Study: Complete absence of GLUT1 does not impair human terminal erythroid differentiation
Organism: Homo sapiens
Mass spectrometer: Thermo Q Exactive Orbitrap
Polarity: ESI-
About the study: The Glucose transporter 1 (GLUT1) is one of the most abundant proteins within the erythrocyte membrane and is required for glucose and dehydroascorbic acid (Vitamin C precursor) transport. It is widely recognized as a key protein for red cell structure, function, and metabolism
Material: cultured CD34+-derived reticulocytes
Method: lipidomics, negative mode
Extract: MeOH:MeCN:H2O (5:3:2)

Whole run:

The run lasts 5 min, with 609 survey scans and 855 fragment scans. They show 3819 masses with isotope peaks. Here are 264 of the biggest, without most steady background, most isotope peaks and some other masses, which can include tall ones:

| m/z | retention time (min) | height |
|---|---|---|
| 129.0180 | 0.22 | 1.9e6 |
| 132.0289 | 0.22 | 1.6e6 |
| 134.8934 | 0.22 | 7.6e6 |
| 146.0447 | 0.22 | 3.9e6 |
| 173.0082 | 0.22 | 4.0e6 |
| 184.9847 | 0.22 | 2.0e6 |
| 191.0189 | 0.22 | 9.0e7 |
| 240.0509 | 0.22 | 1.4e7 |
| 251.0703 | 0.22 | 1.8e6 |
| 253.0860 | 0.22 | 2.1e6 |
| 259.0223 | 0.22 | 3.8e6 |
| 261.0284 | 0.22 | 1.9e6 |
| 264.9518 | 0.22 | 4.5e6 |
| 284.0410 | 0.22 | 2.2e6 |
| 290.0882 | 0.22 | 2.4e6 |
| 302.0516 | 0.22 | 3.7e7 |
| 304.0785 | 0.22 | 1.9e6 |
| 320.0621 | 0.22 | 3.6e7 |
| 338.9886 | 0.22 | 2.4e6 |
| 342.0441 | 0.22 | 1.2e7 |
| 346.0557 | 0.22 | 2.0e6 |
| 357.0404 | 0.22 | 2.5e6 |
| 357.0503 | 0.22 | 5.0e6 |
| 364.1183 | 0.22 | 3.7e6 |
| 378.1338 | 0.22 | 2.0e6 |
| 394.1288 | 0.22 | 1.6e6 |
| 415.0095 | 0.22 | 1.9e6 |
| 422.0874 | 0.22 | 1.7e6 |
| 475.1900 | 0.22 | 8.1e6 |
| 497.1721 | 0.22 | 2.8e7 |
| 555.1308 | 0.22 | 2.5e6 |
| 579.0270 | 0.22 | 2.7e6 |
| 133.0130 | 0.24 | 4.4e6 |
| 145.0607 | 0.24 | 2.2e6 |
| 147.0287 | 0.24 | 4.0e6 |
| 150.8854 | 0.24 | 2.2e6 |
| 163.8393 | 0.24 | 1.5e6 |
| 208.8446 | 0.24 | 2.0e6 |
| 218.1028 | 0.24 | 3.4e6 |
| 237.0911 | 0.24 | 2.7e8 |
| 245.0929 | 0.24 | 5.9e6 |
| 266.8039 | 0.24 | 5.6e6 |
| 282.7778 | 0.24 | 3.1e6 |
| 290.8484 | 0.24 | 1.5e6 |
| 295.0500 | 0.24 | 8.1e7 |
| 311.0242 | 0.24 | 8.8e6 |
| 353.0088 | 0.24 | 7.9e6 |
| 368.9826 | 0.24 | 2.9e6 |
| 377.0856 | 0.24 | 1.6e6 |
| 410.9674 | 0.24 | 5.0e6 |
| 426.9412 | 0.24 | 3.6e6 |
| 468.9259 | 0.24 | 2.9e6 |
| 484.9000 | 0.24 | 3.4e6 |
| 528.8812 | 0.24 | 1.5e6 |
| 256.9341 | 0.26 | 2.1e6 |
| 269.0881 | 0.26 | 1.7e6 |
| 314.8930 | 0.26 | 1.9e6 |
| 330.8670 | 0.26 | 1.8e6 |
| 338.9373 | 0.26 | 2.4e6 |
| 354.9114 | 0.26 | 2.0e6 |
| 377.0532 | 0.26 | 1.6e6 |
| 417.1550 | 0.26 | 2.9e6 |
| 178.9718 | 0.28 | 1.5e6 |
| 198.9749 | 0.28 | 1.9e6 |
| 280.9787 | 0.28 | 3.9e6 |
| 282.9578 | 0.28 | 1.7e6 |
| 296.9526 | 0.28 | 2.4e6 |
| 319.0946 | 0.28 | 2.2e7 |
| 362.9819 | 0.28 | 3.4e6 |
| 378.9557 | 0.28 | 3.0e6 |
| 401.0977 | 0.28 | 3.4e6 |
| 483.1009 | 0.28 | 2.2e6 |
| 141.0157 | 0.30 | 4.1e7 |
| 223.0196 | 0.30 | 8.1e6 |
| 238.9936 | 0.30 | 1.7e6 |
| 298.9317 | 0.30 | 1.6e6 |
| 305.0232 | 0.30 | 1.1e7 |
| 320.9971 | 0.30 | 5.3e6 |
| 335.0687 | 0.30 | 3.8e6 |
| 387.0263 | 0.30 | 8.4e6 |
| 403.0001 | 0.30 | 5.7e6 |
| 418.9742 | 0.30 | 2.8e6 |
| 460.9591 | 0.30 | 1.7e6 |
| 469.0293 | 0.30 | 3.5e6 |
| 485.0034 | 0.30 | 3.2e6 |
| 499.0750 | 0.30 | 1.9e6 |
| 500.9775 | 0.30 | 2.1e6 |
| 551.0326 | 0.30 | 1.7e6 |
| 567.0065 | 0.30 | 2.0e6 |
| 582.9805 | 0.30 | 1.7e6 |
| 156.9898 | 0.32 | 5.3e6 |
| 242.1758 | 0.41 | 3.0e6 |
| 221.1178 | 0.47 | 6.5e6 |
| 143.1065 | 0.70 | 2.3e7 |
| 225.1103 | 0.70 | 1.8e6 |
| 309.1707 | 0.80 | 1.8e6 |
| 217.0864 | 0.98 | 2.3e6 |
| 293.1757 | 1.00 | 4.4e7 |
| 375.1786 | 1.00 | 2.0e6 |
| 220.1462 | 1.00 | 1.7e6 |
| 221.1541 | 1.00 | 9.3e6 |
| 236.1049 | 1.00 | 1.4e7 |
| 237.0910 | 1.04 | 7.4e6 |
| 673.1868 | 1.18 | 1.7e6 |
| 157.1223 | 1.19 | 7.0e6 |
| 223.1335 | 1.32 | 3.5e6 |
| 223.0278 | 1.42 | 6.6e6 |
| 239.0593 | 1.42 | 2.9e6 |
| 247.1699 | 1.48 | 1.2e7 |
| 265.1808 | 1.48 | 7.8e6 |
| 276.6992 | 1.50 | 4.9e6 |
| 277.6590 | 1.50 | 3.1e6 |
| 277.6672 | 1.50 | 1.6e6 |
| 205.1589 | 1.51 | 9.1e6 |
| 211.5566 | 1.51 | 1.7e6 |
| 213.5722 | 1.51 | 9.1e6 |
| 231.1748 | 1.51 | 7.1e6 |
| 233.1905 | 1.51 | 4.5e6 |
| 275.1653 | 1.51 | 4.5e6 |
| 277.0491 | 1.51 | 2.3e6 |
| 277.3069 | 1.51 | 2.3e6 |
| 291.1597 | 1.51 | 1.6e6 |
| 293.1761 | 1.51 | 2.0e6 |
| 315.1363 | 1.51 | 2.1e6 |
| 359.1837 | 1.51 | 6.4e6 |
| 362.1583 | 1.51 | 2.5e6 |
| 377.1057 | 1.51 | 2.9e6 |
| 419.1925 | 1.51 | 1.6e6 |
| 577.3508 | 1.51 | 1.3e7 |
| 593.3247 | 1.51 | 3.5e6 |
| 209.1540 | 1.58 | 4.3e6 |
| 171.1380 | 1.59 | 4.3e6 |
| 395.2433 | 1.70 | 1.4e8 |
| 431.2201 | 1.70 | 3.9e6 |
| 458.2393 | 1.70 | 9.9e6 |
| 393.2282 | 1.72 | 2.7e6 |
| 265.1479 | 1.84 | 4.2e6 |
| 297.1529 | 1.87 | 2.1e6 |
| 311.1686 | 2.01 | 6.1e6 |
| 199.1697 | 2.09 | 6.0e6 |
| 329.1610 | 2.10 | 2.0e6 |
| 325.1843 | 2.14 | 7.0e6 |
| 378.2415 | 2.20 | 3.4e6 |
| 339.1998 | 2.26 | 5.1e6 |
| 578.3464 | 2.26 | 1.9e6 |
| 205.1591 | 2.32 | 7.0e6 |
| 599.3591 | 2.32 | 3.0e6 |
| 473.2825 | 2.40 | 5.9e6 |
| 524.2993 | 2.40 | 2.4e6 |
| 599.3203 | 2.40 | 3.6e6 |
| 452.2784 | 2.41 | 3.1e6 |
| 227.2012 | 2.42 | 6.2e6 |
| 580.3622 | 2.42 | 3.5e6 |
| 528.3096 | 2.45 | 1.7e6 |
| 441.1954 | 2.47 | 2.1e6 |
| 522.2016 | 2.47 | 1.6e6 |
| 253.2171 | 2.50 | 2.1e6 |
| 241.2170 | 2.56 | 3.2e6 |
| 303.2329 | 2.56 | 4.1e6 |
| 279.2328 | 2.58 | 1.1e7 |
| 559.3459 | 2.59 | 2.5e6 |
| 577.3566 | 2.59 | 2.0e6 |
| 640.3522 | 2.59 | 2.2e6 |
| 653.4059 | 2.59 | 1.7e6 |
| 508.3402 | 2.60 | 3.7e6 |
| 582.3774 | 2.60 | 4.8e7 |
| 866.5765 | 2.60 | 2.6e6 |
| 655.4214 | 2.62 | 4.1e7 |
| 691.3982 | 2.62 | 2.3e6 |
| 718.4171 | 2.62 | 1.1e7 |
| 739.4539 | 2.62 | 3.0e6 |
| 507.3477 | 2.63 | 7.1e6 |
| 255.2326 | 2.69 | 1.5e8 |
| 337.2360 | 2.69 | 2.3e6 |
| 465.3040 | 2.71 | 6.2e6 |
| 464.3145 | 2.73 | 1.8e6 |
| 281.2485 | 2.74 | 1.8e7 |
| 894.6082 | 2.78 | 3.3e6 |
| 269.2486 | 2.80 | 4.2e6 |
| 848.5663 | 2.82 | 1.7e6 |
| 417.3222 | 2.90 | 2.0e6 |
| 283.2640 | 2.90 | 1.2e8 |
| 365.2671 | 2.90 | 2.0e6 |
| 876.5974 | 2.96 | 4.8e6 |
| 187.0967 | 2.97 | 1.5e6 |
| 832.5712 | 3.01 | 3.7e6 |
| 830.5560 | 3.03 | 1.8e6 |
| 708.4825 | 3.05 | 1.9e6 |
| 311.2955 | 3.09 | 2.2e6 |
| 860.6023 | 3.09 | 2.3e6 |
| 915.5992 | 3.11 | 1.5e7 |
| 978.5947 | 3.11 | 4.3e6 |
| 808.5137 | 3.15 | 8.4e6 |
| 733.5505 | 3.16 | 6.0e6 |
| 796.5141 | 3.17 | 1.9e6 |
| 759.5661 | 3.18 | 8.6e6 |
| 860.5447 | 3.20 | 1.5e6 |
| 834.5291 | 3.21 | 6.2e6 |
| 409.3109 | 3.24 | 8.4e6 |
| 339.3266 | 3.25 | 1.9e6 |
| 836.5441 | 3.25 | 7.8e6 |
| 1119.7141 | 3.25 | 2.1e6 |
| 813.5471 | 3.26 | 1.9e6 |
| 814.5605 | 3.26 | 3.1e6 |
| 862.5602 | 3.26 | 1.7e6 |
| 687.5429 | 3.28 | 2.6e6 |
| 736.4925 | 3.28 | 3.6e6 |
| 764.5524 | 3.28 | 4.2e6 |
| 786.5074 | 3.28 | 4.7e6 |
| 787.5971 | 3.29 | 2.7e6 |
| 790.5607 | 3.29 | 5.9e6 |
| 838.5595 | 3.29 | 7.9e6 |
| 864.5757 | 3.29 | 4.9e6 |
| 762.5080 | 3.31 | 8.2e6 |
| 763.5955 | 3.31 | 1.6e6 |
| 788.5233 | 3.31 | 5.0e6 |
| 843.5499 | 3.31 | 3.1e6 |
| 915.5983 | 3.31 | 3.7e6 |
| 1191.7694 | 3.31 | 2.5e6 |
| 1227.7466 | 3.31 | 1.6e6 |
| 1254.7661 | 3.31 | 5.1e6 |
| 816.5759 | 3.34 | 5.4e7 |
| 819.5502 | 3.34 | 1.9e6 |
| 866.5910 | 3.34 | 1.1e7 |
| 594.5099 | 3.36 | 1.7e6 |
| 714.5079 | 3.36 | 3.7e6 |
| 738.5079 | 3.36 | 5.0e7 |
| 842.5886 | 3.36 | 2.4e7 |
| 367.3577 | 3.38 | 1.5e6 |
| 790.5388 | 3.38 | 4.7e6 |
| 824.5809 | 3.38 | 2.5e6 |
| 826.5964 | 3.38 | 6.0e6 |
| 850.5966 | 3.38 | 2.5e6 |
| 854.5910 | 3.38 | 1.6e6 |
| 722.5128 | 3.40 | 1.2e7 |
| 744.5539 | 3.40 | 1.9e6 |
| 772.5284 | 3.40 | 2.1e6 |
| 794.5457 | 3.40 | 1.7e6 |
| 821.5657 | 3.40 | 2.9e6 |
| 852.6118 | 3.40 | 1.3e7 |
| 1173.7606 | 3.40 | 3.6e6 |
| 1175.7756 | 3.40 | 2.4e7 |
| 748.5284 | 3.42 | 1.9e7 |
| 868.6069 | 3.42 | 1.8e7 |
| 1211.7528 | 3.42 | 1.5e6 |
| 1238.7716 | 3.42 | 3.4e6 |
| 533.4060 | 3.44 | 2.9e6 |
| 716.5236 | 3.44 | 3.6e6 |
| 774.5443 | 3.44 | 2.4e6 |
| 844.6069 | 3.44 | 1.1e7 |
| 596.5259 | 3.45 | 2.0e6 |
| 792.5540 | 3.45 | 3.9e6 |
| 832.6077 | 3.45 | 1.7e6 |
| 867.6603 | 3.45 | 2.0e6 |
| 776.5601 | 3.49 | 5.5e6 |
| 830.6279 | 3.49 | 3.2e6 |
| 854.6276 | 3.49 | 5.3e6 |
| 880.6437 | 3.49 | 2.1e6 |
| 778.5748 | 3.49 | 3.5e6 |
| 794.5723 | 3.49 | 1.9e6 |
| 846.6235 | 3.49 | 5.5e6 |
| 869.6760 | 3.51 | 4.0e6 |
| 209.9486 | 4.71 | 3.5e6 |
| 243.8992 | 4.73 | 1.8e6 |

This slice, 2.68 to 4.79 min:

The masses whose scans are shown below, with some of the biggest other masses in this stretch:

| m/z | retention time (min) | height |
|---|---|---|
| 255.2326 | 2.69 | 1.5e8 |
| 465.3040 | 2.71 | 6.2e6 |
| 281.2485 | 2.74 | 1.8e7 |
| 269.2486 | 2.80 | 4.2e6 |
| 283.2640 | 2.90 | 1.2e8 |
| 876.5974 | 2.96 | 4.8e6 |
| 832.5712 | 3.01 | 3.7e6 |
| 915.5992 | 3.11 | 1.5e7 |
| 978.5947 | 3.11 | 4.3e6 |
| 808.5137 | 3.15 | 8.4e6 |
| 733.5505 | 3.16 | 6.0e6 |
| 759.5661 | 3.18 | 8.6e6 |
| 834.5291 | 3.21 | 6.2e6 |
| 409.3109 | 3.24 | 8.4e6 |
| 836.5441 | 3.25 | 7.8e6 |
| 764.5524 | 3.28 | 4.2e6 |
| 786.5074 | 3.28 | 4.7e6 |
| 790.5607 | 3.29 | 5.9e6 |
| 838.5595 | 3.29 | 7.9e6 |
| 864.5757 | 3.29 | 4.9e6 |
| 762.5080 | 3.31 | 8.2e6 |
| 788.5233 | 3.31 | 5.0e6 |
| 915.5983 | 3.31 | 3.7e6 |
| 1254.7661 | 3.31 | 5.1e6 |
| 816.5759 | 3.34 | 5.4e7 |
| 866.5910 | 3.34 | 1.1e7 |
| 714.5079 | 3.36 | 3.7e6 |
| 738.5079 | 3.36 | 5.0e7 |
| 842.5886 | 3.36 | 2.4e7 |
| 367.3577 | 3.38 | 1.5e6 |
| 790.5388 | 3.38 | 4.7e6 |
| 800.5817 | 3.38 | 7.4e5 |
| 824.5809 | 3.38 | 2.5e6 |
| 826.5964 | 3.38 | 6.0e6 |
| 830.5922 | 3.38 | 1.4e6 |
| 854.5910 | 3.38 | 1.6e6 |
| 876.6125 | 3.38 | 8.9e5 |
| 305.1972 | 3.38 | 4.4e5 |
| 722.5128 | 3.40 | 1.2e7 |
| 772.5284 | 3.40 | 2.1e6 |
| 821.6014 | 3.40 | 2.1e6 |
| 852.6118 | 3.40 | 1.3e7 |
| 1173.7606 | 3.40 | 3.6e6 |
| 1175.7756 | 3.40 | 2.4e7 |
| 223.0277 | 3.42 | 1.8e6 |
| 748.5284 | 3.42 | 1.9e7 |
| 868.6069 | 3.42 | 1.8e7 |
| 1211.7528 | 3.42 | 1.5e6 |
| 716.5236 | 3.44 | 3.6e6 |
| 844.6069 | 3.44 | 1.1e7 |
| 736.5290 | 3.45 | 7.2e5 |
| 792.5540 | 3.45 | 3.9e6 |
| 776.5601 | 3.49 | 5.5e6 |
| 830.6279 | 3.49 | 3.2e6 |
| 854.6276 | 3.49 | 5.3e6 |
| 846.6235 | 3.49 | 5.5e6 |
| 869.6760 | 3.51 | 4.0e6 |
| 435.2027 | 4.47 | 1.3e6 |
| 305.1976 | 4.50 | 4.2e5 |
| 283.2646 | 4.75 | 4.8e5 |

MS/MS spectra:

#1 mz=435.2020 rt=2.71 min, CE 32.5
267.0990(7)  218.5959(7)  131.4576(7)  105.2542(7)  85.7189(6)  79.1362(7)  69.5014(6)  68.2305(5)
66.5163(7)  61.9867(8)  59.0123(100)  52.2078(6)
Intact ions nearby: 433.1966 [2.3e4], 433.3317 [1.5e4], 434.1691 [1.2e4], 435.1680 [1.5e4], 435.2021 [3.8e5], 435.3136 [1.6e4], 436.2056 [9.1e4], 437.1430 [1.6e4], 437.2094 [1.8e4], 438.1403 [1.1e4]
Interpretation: Ion formula C23H31O8-; adduct and structure open. A better scan would help confirm this. Some main peaks are unassigned, so the spectrum may be mixed.

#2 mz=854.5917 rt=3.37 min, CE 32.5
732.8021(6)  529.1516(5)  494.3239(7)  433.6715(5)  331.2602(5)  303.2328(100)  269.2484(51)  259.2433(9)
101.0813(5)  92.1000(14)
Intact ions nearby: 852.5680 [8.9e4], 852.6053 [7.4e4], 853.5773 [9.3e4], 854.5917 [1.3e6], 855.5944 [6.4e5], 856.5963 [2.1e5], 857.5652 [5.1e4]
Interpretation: Likely formula C46H84NO8P ([M+HCOO]-, ion C47H85NO10P-). Class: Glycerophospholipids.
Peak formulas, by exact mass:
- 269.2484 C17H33O2-
- 303.2328 C20H31O2-
- 494.3239 C24H49NO7P-

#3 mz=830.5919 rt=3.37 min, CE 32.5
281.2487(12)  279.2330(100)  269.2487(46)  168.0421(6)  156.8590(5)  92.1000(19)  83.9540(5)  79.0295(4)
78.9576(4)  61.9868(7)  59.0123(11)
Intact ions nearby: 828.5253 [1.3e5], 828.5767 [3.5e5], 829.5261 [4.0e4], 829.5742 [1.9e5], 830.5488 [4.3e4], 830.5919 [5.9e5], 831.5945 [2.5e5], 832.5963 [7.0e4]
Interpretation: Likely formula C43H82NO8P ([M+CH3COO]-, ion C45H85NO10P-). Class: Glycerophospholipids.
Peak formulas, by exact mass:
- 168.0421 C4H11NO4P-

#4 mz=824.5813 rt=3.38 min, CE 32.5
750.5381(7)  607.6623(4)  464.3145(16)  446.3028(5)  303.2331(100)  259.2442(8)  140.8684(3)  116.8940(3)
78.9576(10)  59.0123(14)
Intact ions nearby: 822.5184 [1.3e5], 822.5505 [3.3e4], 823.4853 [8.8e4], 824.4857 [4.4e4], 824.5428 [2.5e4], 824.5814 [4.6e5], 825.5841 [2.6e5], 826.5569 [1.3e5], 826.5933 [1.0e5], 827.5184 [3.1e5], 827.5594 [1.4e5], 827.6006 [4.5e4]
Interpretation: Likely formula C44H80NO7P ([M+CH3COO]-, ion C46H83NO9P-). Class: Glycerophospholipids.
Peak formulas, by exact mass:
- 446.3028 C23H45NO5P-
- 464.3145 C23H47NO6P-

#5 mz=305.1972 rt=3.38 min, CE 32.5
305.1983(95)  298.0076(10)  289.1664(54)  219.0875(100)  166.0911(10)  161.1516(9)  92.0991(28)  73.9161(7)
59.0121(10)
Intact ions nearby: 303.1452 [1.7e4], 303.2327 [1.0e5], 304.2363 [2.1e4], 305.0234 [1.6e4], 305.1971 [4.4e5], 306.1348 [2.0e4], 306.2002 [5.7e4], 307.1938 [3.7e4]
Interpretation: Tentative formulas, best first: C16H25N4O2-, score 0.14. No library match.

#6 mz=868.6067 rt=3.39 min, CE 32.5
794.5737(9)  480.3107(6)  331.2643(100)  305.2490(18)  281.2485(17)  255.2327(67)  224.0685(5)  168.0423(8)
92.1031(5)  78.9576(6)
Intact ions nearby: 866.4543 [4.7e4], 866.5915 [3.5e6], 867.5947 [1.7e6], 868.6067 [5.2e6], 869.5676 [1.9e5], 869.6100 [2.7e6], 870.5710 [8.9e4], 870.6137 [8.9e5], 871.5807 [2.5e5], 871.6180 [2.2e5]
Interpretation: Ion formula C48H87NO10P-; adduct and structure open. Class: Glycerophospholipids.
Peak formulas, by exact mass:
- 168.0423 C4H11NO4P-
- 224.0685 C7H15NO5P-
- 255.2327 C16H31O2-
- 281.2485 C18H33O2-

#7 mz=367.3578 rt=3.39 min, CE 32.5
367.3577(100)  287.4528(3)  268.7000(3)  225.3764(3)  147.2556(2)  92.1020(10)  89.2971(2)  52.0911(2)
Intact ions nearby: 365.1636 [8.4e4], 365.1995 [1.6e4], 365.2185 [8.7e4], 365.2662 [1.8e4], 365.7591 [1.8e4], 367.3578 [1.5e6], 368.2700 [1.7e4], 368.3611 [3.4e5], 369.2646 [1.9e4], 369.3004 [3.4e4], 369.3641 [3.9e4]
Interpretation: Best ion formula, uncertain: C24H47O2-. A better scan would help confirm this.

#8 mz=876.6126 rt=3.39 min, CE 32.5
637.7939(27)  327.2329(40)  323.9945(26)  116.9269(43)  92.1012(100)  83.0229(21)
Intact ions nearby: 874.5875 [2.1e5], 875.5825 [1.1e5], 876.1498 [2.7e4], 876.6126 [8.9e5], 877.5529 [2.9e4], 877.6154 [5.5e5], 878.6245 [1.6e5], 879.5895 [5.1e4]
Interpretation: Best ion formula, uncertain: C50H87NO9P-. Some main peaks are unassigned, so the spectrum may be mixed.

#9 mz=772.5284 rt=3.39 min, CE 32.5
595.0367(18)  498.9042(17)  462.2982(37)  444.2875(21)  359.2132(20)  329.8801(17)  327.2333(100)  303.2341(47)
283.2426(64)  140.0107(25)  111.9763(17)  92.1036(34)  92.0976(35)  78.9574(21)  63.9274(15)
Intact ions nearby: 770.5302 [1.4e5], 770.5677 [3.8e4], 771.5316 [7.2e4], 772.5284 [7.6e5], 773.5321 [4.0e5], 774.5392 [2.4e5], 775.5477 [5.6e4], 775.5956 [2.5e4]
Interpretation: Ion formula C45H75NO7P-; adduct and structure open. This ion alone may not settle the call.

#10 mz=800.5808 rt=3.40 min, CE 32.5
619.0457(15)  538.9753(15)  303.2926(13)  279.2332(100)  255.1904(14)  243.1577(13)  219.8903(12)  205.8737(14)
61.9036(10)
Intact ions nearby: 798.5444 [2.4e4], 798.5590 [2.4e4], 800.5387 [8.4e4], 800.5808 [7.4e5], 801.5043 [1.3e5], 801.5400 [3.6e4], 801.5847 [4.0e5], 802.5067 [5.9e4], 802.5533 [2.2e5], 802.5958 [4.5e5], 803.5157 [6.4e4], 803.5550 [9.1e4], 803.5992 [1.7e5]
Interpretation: Likely the lipid PE O-38:3 (C43H82NO7P, [M+HCOO]-).
Peak formulas, by exact mass:
- 303.2926 C21H37N-•

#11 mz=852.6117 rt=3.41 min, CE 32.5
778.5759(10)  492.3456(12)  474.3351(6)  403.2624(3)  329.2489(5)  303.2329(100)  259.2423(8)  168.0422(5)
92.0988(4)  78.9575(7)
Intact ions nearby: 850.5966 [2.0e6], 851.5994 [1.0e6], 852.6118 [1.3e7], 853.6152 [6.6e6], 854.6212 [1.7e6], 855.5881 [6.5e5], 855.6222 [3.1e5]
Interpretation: Likely formula C46H84NO7P ([M+CH3COO]-, ion C48H87NO9P-). Class: Glycerophospholipids.
Peak formulas, by exact mass:
- 168.0422 C4H11NO4P-
- 259.2423 C19H31-
- 303.2329 C20H31O2-
- 474.3351 C25H49NO5P-
- 492.3456 C25H51NO6P-

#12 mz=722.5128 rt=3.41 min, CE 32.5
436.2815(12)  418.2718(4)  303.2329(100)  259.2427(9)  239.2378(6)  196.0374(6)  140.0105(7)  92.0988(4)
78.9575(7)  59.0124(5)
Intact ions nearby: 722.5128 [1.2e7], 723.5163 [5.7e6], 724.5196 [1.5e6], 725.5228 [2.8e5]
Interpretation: Likely formula C41H74NO7P ([M-H]-, ion C41H73NO7P-). Class: Glycerophospholipids.
Peak formulas, by exact mass:
- 140.0105 C2H7NO4P-
- 196.0374 C5H11NO5P-
- 239.2378 C16H31O-
- 259.2427 C19H31-
- 303.2329 C20H31O2-
- 436.2815 C21H43NO6P-

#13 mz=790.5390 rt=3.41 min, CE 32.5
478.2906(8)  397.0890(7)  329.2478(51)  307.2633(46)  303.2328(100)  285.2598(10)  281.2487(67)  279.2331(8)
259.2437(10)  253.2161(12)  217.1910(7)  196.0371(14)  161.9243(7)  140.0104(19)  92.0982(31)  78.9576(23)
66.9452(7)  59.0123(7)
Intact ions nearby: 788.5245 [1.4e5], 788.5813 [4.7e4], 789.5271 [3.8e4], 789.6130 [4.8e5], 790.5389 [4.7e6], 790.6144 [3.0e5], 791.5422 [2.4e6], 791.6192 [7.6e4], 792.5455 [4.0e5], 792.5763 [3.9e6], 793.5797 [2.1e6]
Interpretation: PE 40:6, C45H78NO8P, [M-H]-; phosphatidylethanolamine by its class-specific fragments.
Peak formulas, by exact mass:
- 140.0104 C2H7NO4P-
- 196.0371 C5H11NO5P-
- 253.2161 C16H29O2-
- 303.2328 C20H31O2-
- 307.2633 C20H35O2-
- 329.2478 C22H33O2-
- 478.2906 C23H45NO7P-

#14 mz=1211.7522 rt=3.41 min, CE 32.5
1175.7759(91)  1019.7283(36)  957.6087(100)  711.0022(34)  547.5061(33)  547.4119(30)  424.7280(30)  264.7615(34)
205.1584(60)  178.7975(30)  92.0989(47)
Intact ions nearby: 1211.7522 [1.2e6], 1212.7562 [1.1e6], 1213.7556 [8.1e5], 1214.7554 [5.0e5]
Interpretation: Ion formula C73H108ClO12-; adduct and structure open. This ion alone may not settle the call.

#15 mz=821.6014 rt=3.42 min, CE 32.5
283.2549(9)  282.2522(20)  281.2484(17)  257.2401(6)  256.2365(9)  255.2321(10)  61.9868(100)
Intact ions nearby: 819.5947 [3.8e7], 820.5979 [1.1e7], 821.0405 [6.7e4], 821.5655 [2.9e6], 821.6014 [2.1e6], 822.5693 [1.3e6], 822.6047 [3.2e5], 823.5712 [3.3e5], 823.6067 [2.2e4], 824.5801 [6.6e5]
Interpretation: Best ion formula, uncertain: C43H86N2O10P-. This ion alone may not settle the call. Some main peaks are unassigned, so the spectrum may be mixed. The spectrum may be mixed.

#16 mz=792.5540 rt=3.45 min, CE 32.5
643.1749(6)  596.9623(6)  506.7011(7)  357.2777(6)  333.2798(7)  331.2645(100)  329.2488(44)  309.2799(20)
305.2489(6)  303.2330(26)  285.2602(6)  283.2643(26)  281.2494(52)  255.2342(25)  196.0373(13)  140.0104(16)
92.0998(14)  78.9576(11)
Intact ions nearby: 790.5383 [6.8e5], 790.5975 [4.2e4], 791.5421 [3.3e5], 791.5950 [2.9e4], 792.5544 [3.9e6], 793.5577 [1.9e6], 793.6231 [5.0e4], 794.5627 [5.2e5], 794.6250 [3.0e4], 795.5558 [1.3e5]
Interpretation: [M-H]- of PE 40:5, C45H80NO8P (rule-based lipid annotation).
Peak formulas, by exact mass:
- 140.0104 C2H7NO4P-
- 196.0373 C5H11NO5P-
- 333.2798 C22H37O2-
- 357.2777 C24H37O2-

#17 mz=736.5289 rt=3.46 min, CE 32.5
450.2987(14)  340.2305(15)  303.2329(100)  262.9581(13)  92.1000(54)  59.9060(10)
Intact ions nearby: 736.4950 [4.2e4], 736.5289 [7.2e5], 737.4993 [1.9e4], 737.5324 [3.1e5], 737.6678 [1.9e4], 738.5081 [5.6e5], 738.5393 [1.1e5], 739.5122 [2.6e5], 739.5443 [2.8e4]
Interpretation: Likely formula C42H76NO7P ([M-H]-, ion C42H75NO7P-). Class: Glycerophospholipids.
Peak formulas, by exact mass:
- 303.2329 C20H31O2-
- 450.2987 C22H45NO6P-

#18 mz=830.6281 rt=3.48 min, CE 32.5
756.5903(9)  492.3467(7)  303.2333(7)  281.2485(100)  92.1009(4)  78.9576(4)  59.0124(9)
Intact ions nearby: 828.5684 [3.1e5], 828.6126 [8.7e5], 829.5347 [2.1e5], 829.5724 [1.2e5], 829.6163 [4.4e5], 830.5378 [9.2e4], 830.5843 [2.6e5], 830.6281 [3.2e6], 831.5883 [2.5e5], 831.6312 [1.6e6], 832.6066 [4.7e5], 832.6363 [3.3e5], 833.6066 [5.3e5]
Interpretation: Likely formula C44H86NO7P ([M+CH3COO]-, ion C46H89NO9P-). Class: Glycerophospholipids.
Peak formulas, by exact mass:
- 281.2485 C18H33O2-
- 756.5903 C43H83NO7P- loss of C3H6O2

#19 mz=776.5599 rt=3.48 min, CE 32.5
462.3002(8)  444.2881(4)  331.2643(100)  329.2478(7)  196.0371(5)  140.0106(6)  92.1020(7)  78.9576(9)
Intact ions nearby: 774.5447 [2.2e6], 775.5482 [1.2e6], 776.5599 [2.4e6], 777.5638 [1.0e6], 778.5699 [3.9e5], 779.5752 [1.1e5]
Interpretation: Likely formula C45H80NO7P ([M-H]-, ion C45H79NO7P-). Class: Glycerophospholipids.
Peak formulas, by exact mass:
- 140.0106 C2H7NO4P-
- 196.0371 C5H11NO5P-
- 329.2478 C22H33O2-

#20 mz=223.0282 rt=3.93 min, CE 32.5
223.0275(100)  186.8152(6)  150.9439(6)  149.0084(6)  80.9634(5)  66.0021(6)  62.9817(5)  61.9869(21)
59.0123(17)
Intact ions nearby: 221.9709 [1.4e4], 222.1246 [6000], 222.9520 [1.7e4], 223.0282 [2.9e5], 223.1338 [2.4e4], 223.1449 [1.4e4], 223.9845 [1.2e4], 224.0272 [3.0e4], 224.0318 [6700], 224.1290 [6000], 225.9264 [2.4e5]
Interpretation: Likely inorganic or metal-containing ion.

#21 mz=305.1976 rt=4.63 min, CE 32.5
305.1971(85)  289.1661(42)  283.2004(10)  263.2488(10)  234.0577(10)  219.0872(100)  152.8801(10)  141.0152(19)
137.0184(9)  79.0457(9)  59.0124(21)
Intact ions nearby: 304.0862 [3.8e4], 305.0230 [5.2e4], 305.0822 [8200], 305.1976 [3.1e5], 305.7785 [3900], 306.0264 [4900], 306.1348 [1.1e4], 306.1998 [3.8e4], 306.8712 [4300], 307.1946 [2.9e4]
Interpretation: Tentative formulas, best first: C16H25N4O2-, score 0.23. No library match.

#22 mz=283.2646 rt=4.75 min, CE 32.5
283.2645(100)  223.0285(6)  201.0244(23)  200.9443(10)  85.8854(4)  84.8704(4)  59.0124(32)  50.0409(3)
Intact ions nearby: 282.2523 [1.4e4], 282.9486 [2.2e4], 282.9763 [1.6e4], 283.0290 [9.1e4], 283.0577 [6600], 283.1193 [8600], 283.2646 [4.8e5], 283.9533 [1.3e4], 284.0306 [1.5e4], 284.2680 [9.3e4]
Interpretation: Best ion formula, uncertain: C18H35O2-. This spectrum alone may not be enough to confirm it.

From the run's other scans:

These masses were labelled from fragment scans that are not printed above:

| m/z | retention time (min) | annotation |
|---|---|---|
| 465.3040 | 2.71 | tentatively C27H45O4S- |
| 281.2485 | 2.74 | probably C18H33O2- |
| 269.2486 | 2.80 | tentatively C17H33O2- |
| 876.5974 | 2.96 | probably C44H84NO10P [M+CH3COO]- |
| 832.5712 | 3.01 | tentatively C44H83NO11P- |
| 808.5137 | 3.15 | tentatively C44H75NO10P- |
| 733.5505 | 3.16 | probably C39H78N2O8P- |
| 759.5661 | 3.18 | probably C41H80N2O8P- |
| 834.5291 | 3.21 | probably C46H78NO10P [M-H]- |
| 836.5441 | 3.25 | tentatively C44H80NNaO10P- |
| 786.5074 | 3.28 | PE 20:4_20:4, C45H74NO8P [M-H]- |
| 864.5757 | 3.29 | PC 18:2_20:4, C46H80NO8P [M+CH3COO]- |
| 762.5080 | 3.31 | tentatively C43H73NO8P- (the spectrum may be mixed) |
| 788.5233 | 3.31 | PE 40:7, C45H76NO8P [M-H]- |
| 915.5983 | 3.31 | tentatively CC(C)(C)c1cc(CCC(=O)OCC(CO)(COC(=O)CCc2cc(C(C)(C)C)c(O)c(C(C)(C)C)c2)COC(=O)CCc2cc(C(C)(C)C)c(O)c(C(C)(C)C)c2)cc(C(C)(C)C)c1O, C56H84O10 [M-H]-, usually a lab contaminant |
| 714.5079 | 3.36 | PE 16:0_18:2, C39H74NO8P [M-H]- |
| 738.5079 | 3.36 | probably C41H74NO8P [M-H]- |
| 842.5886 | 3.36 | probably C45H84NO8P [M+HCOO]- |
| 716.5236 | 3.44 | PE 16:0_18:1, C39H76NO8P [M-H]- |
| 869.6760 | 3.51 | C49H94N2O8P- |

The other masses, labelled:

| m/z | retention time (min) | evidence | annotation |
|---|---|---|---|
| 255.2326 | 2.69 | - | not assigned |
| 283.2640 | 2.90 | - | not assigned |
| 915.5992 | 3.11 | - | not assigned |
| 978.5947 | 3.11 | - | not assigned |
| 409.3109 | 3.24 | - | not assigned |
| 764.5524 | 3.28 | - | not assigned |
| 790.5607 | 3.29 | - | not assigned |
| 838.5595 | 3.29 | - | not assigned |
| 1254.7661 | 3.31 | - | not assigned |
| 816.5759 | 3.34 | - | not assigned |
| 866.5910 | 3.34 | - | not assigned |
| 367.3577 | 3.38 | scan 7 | tentatively C24H47O2- |
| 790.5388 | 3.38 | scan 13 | PE 40:6, C45H78NO8P [M-H]- |
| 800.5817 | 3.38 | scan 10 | likely PE O-38:3, C43H82NO7P [M+HCOO]- |
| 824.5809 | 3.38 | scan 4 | probably C44H80NO7P [M+CH3COO]- |
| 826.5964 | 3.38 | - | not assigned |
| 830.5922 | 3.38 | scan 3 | probably C43H82NO8P [M+CH3COO]- |
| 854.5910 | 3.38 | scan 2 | probably C46H84NO8P [M+HCOO]- |
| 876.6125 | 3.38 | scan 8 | tentatively C50H87NO9P- (the spectrum may be mixed) |
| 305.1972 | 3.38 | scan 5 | not assigned |
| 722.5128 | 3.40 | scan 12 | probably C41H74NO7P [M-H]- |
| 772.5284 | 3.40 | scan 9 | probably C45H75NO7P- |
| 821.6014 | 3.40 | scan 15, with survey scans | probably an isotope peak of 818.5915, and not the ion that its scan alone suggests |
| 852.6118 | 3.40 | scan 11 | probably C46H84NO7P [M+CH3COO]- |
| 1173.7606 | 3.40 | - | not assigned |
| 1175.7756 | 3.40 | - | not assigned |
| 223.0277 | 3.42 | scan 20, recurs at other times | probably an inorganic or metal-containing ion (perhaps background, or a peak's tail) |
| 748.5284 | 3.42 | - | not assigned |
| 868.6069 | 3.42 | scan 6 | C48H87NO10P- |
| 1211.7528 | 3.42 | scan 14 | probably C73H108ClO12- |
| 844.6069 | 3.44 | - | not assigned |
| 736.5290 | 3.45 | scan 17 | probably C42H76NO7P [M-H]- |
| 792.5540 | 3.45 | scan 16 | PE 40:5, C45H80NO8P [M-H]- |
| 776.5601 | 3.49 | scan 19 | probably C45H80NO7P [M-H]- |
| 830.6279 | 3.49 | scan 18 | probably C44H86NO7P [M+CH3COO]- |
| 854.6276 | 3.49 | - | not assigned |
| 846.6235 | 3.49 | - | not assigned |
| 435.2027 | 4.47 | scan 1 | probably C23H31O8- (the spectrum may be mixed) |
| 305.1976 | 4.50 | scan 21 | not assigned |
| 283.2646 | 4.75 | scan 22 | tentatively C18H35O2- |